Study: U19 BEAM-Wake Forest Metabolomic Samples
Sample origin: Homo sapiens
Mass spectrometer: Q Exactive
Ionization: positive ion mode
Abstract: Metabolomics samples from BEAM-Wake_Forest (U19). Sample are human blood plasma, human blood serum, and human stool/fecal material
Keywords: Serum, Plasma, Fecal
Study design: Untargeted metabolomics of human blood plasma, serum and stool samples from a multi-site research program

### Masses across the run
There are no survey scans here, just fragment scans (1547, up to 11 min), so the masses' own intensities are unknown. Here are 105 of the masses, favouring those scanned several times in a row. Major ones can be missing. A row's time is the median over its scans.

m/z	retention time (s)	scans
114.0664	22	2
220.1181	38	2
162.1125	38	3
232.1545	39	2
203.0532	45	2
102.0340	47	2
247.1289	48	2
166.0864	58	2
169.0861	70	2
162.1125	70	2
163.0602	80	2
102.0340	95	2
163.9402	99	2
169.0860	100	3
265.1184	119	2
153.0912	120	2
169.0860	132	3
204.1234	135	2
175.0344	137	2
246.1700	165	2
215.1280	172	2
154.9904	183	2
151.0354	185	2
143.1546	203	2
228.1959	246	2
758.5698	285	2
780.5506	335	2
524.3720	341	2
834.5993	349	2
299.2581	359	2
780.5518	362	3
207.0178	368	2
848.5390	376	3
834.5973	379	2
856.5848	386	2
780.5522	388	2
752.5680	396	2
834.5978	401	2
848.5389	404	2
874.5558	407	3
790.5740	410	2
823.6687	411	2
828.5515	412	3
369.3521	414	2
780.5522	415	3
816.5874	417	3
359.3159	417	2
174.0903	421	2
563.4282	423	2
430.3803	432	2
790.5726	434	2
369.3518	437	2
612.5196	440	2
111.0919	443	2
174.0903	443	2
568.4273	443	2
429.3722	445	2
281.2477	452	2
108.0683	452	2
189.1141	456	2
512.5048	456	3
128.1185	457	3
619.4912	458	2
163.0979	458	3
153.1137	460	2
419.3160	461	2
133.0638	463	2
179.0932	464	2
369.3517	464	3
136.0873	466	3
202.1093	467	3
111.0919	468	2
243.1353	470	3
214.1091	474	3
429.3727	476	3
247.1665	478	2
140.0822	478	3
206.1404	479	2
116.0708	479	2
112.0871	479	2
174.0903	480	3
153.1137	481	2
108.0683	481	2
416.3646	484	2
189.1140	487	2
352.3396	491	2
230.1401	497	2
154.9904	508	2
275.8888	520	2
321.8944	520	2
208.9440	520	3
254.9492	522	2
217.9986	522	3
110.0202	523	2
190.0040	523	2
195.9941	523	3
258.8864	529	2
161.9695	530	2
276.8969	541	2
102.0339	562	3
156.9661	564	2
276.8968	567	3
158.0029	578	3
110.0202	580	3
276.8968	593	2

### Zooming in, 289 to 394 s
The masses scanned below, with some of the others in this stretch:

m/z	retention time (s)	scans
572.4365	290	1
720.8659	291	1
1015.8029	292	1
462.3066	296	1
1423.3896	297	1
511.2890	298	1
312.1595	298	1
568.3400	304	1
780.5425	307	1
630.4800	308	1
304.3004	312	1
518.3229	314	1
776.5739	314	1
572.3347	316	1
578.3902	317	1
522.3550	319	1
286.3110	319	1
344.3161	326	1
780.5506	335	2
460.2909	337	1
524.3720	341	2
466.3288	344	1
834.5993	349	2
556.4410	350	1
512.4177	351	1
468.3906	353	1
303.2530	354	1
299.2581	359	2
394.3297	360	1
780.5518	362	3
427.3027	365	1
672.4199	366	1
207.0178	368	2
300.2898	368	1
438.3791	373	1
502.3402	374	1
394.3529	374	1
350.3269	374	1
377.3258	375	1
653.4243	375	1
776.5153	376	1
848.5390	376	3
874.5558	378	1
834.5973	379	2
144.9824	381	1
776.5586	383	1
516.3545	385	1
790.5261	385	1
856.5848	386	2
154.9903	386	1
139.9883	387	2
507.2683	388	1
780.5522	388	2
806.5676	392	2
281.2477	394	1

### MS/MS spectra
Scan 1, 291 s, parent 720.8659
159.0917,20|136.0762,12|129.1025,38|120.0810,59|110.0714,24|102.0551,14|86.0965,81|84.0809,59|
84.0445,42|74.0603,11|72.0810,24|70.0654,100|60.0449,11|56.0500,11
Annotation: Small ions: 159.0917 C10H11N2+, 136.0762 C8H10NO+, 129.1025 C6H13N2O+, 120.0810 C8H10N+, 110.0714 C5H8N3+, 102.0551 C4H8NO2+, 86.0965 C5H12N+, 84.0809 C5H10N+, 84.0445 C4H6NO+, 74.0603 C3H8NO+, 72.0810 C4H10N+, 70.0654 C4H8N+, 60.0449 C2H6NO+, 56.0500 C3H6N+. Possible markers: 159.0917 (tryptophan immonium), 120.0810 (phenylalanine immonium), 110.0714 (histidine immonium). No formula scored well. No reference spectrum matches.

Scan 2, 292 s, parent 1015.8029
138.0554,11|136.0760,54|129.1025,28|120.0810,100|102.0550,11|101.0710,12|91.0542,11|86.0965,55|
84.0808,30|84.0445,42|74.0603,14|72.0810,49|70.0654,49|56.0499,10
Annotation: Small ions: 138.0554 C7H8NO2+, 136.0760 C8H10NO+, 129.1025 C6H13N2O+, 120.0810 C8H10N+, 102.0550 C4H8NO2+, 101.0710 C4H9N2O+, 91.0542 C7H7+, 86.0965 C5H12N+, 84.0808 C5H10N+, 84.0445 C4H6NO+, 74.0603 C3H8NO+, 72.0810 C4H10N+, 70.0654 C4H8N+, 56.0499 C3H6N+. Possible markers: 136.0760 (tyrosine immonium), 120.0810 (phenylalanine immonium), 86.0965 (leucine or isoleucine immonium). No formula scored well. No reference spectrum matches.

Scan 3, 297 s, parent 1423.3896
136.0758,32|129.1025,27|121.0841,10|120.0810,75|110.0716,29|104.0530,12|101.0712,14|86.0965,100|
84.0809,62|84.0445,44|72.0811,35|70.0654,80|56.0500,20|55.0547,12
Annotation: Small ions: 136.0758 C8H10NO+, 129.1025 C6H13N2O+, 120.0810 C8H10N+, 110.0716 C5H8N3+, 101.0712 C4H9N2O+, 86.0965 C5H12N+, 84.0809 C5H10N+, 84.0445 C4H6NO+, 72.0811 C4H10N+, 70.0654 C4H8N+, 56.0500 C3H6N+, 55.0547 C4H7+. Possible markers: 136.0758 (tyrosine immonium), 120.0810 (phenylalanine immonium), 110.0716 (histidine immonium). No formula scored well. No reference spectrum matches.

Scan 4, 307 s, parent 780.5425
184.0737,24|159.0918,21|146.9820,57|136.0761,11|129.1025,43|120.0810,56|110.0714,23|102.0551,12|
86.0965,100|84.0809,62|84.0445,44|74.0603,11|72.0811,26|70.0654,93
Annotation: Small ions: 159.0918 C10H11N2+, 136.0761 C8H10NO+, 129.1025 C6H13N2O+, 120.0810 C8H10N+, 110.0714 C5H8N3+, 102.0551 C4H8NO2+, 86.0965 C5H12N+, 84.0809 C5H10N+, 84.0445 C4H6NO+, 74.0603 C3H8NO+, 72.0811 C4H10N+, 70.0654 C4H8N+. Possible markers: 159.0918 (tryptophan immonium), 120.0810 (phenylalanine immonium), 110.0714 (histidine immonium). No formula scored well. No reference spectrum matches.

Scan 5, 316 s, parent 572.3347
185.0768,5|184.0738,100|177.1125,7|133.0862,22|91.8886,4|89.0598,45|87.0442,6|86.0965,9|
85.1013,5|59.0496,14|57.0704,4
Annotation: Small ions: 133.0862 C6H13O3+, 89.0598 C4H9O2+, 87.0442 C4H7O2+, 86.0965 C5H12N+, 59.0496 C3H7O+. Possible markers: 133.0862 (polyethylene glycol unit), 89.0598 (polyethylene glycol unit). Ranked ion formulas (unconfirmed): C29H51NO8P+ 0.48. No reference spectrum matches.

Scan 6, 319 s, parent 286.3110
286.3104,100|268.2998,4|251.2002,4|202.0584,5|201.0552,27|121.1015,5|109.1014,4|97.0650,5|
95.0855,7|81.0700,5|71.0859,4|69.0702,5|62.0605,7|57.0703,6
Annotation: The ion is C18H40NO+. This scan alone may not settle the call.

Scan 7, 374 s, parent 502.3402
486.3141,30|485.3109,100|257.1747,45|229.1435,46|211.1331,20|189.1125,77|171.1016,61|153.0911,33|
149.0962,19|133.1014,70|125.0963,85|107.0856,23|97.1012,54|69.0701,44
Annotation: Small ions: 171.1016 C9H15O3+, 153.0911 C9H13O2+, 149.0962 C10H13O+, 133.1014 C10H13+, 125.0963 C8H13O+, 107.0856 C8H11+, 97.1012 C7H13+, 69.0701 C5H9+. No formula scored well. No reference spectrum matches.

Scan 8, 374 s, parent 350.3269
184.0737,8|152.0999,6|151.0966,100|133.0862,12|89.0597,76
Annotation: [M+NH4]+ of C19H40O4; a weak lead is 2-[2-(2-tridecoxyethoxy)ethoxy]ethanol, CCCCCCCCCCCCCOCCOCCOCCO or something close to it. Likely class: Organooxygen compounds.
Assigned peaks:
151.0966 C6H15O4+ (loss of C13H29N)

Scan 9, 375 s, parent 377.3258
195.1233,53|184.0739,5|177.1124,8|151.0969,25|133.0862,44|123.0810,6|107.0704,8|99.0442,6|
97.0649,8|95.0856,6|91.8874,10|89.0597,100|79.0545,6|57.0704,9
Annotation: [M+H]+ of C21H44O5; a weak lead is 2-[2-[2-(2-tridecoxyethoxy)ethoxy]ethoxy]ethanol, CCCCCCCCCCCCCOCCOCCOCCOCCO or something close to it. Likely class: Organooxygen compounds.
Assigned peaks:
195.1233 C8H19O5+ (loss of C13H26)
151.0969 C6H15O4+
123.0810 C8H11O+
107.0704 C4H11O3+
99.0442 C5H7O2+
97.0649 C6H9O+
95.0856 C7H11+
79.0545 C6H7+
57.0704 C4H9+

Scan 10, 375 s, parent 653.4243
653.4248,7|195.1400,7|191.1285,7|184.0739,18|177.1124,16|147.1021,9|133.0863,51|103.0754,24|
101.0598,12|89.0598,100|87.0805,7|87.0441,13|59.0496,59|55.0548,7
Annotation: Small ions: 147.1021 C7H15O3+, 133.0863 C6H13O3+, 103.0754 C5H11O2+, 101.0598 C5H9O2+, 89.0598 C4H9O2+, 87.0805 C5H11O+, 87.0441 C4H7O2+, 59.0496 C3H7O+, 55.0548 C4H7+. Possible markers: 133.0863 (polyethylene glycol unit), 89.0598 (polyethylene glycol unit). No formula scored well. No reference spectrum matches.

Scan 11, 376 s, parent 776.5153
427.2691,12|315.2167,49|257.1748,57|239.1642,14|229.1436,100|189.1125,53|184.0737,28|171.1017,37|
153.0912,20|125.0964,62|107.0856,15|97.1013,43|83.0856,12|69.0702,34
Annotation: Ion C40H74NO13+, likely [M+NH4]+ of C40H70O13; structure open.
Assigned peaks:
427.2691 C23H39O7+
315.2167 C17H31O5+
257.1748 C14H25O4+
239.1642 C14H23O3+
229.1436 C12H21O4+
189.1125 C9H17O4+
171.1017 C9H15O3+
153.0912 C9H13O2+
125.0964 C8H13O+
107.0856 C8H11+
97.1013 C7H13+
83.0856 C6H11+
69.0702 C5H9+

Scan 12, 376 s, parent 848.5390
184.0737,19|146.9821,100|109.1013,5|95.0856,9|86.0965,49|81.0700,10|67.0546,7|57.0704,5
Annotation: Small ions: 95.0856 C7H11+, 86.0965 C5H12N+, 81.0700 C6H9+, 67.0546 C5H7+, 57.0704 C4H9+. No formula scored well. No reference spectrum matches.

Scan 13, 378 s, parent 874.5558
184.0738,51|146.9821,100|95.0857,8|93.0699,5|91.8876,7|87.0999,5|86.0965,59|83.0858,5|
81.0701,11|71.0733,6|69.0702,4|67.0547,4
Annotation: Small ions: 95.0857 C7H11+, 86.0965 C5H12N+, 83.0858 C6H11+, 81.0701 C6H9+. No formula scored well. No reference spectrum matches.

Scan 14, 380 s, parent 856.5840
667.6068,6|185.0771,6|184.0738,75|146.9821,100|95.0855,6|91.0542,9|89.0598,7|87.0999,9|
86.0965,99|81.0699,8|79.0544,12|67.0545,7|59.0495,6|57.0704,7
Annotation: Ion formula probably C48H84NNaO8P+. Likely class: Glycerophospholipids.
Assigned peaks:
146.9821 C2H5NaO4P+
95.0855 C7H11+
91.0542 C7H7+
86.0965 C5H12N+
81.0699 C6H9+
79.0544 C6H7+
67.0545 C5H7+
59.0495 C3H7O+
57.0704 C4H9+

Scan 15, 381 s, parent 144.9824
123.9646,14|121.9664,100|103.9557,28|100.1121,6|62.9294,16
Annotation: Likely inorganic or metal-containing ion.

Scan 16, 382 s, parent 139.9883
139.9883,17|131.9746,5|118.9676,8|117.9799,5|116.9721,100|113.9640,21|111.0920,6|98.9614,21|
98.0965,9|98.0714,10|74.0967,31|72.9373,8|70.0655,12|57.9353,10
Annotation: Likely inorganic or metal-containing ion.

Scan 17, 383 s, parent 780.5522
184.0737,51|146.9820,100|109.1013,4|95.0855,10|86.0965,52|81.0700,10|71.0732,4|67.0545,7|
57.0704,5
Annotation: Ion formula probably C44H79NO8P+. Likely class: Glycerophospholipids.
Assigned peaks:
184.0737 C5H15NO4P+
109.1013 C8H13+
95.0855 C7H11+
86.0965 C5H12N+
81.0700 C6H9+
67.0545 C5H7+
57.0704 C4H9+

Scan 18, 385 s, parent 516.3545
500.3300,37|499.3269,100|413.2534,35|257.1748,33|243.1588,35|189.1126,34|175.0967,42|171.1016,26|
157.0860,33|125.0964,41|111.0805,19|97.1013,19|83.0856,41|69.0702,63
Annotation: Ion formula probably C27H50NO8+.
Assigned peaks:
499.3269 C27H47O8+ (loss of NH3)
413.2534 C22H37O7+ (loss of C5H13NO)
257.1748 C14H25O4+
243.1588 C13H23O4+
189.1126 C9H17O4+
175.0967 C8H15O4+
171.1016 C9H15O3+
157.0860 C8H13O3+
125.0964 C8H13O+
111.0805 C7H11O+
97.1013 C7H13+
83.0856 C6H11+
69.0702 C5H9+

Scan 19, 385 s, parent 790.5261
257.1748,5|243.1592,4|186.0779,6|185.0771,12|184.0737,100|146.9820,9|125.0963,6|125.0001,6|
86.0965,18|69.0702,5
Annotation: Ion formula probably C41H77NO11P+. This scan alone may not settle the call.
Structure candidates for C41H77NO11P [M+H]+, most likely first:
CCCCCCCCCCCCCCC(=O)OCC(COP(=O)(O)OCC[N+](C)(C)C)OC(=O)CC=CCC1C(O)CC(O)C1C=CC(O)CCCCC 0.06
CCCCCCCCCCCCCCC(=O)OC(COC(=O)CC=CCC1C(O)CC(O)C1C=CC(O)CCCCC)COP(=O)(O)OCC[N+](C)(C)C 0.05
CCCCCCCCCCCCCCCC(=O)OCC(COP(=O)(O)OCC[N+](C)(C)C)OC(=O)CCCCCCCC(C=CC=O)OC1CCCCO1 0.03
not listed 0.86
Assigned peaks:
257.1748 C14H25O4+
243.1592 C13H23O4+
184.0737 C5H15NO4P+
125.0963 C8H13O+
125.0001 C2H6O4P+
86.0965 C5H12N+
69.0702 C5H9+

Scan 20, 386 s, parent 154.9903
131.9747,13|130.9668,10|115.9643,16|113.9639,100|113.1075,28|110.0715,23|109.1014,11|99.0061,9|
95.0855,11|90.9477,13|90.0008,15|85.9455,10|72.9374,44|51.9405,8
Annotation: Probably not a sample metabolite as such: iron adduct ion, FeC4H7N2O+.

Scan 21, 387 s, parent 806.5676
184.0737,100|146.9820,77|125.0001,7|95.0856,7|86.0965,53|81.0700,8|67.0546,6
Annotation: Likely the lipid PC 38:6 (C46H80NO8P, [M+H]+).
Assigned peaks:
184.0737 C5H15NO4P+
125.0001 C2H6O4P+
95.0856 C7H11+
86.0965 C5H12N+
81.0700 C6H9+
67.0546 C5H7+

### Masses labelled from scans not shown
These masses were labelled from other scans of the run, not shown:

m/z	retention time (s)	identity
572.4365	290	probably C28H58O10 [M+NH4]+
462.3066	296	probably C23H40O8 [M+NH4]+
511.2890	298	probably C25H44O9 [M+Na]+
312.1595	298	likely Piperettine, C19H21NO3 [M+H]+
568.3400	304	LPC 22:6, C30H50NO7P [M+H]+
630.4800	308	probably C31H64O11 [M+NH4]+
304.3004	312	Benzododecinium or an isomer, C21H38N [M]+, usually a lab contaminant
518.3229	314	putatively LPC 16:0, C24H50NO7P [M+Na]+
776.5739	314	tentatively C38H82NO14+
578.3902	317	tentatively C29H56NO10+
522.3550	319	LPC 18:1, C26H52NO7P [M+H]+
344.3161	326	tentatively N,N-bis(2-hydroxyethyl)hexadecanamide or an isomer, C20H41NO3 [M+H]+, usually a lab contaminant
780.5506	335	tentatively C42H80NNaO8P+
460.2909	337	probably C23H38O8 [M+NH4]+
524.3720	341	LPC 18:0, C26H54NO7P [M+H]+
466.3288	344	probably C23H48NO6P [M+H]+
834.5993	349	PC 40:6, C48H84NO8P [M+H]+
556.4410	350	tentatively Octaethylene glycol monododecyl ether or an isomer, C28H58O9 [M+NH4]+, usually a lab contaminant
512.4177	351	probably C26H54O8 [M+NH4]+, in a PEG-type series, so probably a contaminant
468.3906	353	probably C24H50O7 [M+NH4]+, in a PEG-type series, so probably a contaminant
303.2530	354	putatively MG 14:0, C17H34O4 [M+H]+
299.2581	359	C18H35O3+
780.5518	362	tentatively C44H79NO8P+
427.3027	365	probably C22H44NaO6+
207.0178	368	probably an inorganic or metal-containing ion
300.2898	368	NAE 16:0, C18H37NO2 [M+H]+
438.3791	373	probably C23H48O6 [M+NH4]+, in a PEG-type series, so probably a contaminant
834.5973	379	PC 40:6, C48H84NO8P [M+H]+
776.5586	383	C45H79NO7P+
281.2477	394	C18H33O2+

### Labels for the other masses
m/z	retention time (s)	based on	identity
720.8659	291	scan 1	not assigned
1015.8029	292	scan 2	not assigned
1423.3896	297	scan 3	not assigned
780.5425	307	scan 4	not assigned
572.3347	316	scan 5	not assigned
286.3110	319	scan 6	probably C18H40NO+
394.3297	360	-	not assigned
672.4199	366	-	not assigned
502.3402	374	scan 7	not assigned
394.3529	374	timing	probably [M+NH4]+ of the molecule that gives 377.3258 (C21H44O5), usually a lab contaminant
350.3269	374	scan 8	tentatively 2-[2-(2-tridecoxyethoxy)ethoxy]ethanol or an isomer, C19H40O4 [M+NH4]+, usually a lab contaminant
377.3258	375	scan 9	tentatively 2-[2-[2-(2-tridecoxyethoxy)ethoxy]ethoxy]ethanol or an isomer, C21H44O5 [M+H]+, usually a lab contaminant
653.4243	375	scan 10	not assigned
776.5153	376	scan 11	probably C40H70O13 [M+NH4]+
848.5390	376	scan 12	not assigned
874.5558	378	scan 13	not assigned
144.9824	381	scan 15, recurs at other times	probably an inorganic or metal-containing ion (perhaps background, or a peak's tail)
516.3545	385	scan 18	tentatively C27H50NO8+
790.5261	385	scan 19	tentatively C41H77NO11P+
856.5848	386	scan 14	tentatively C48H84NNaO8P+
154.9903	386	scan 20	probably an iron adduct ion
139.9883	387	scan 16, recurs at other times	probably an inorganic or metal-containing ion (perhaps background, or a peak's tail)
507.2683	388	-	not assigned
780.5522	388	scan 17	tentatively C44H79NO8P+
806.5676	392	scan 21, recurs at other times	likely PC 38:6, C46H80NO8P [M+H]+ (perhaps background, or a peak's tail)

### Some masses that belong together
- At 375 s, 2 masses probably come from one molecule, tentatively 2-[2-[2-(2-tridecoxyethoxy)ethoxy]ethoxy]ethanol or an isomer (C21H44O5), usually a lab contaminant: 377.3258 [M+H]+ and 394.3529 [M+NH4]+.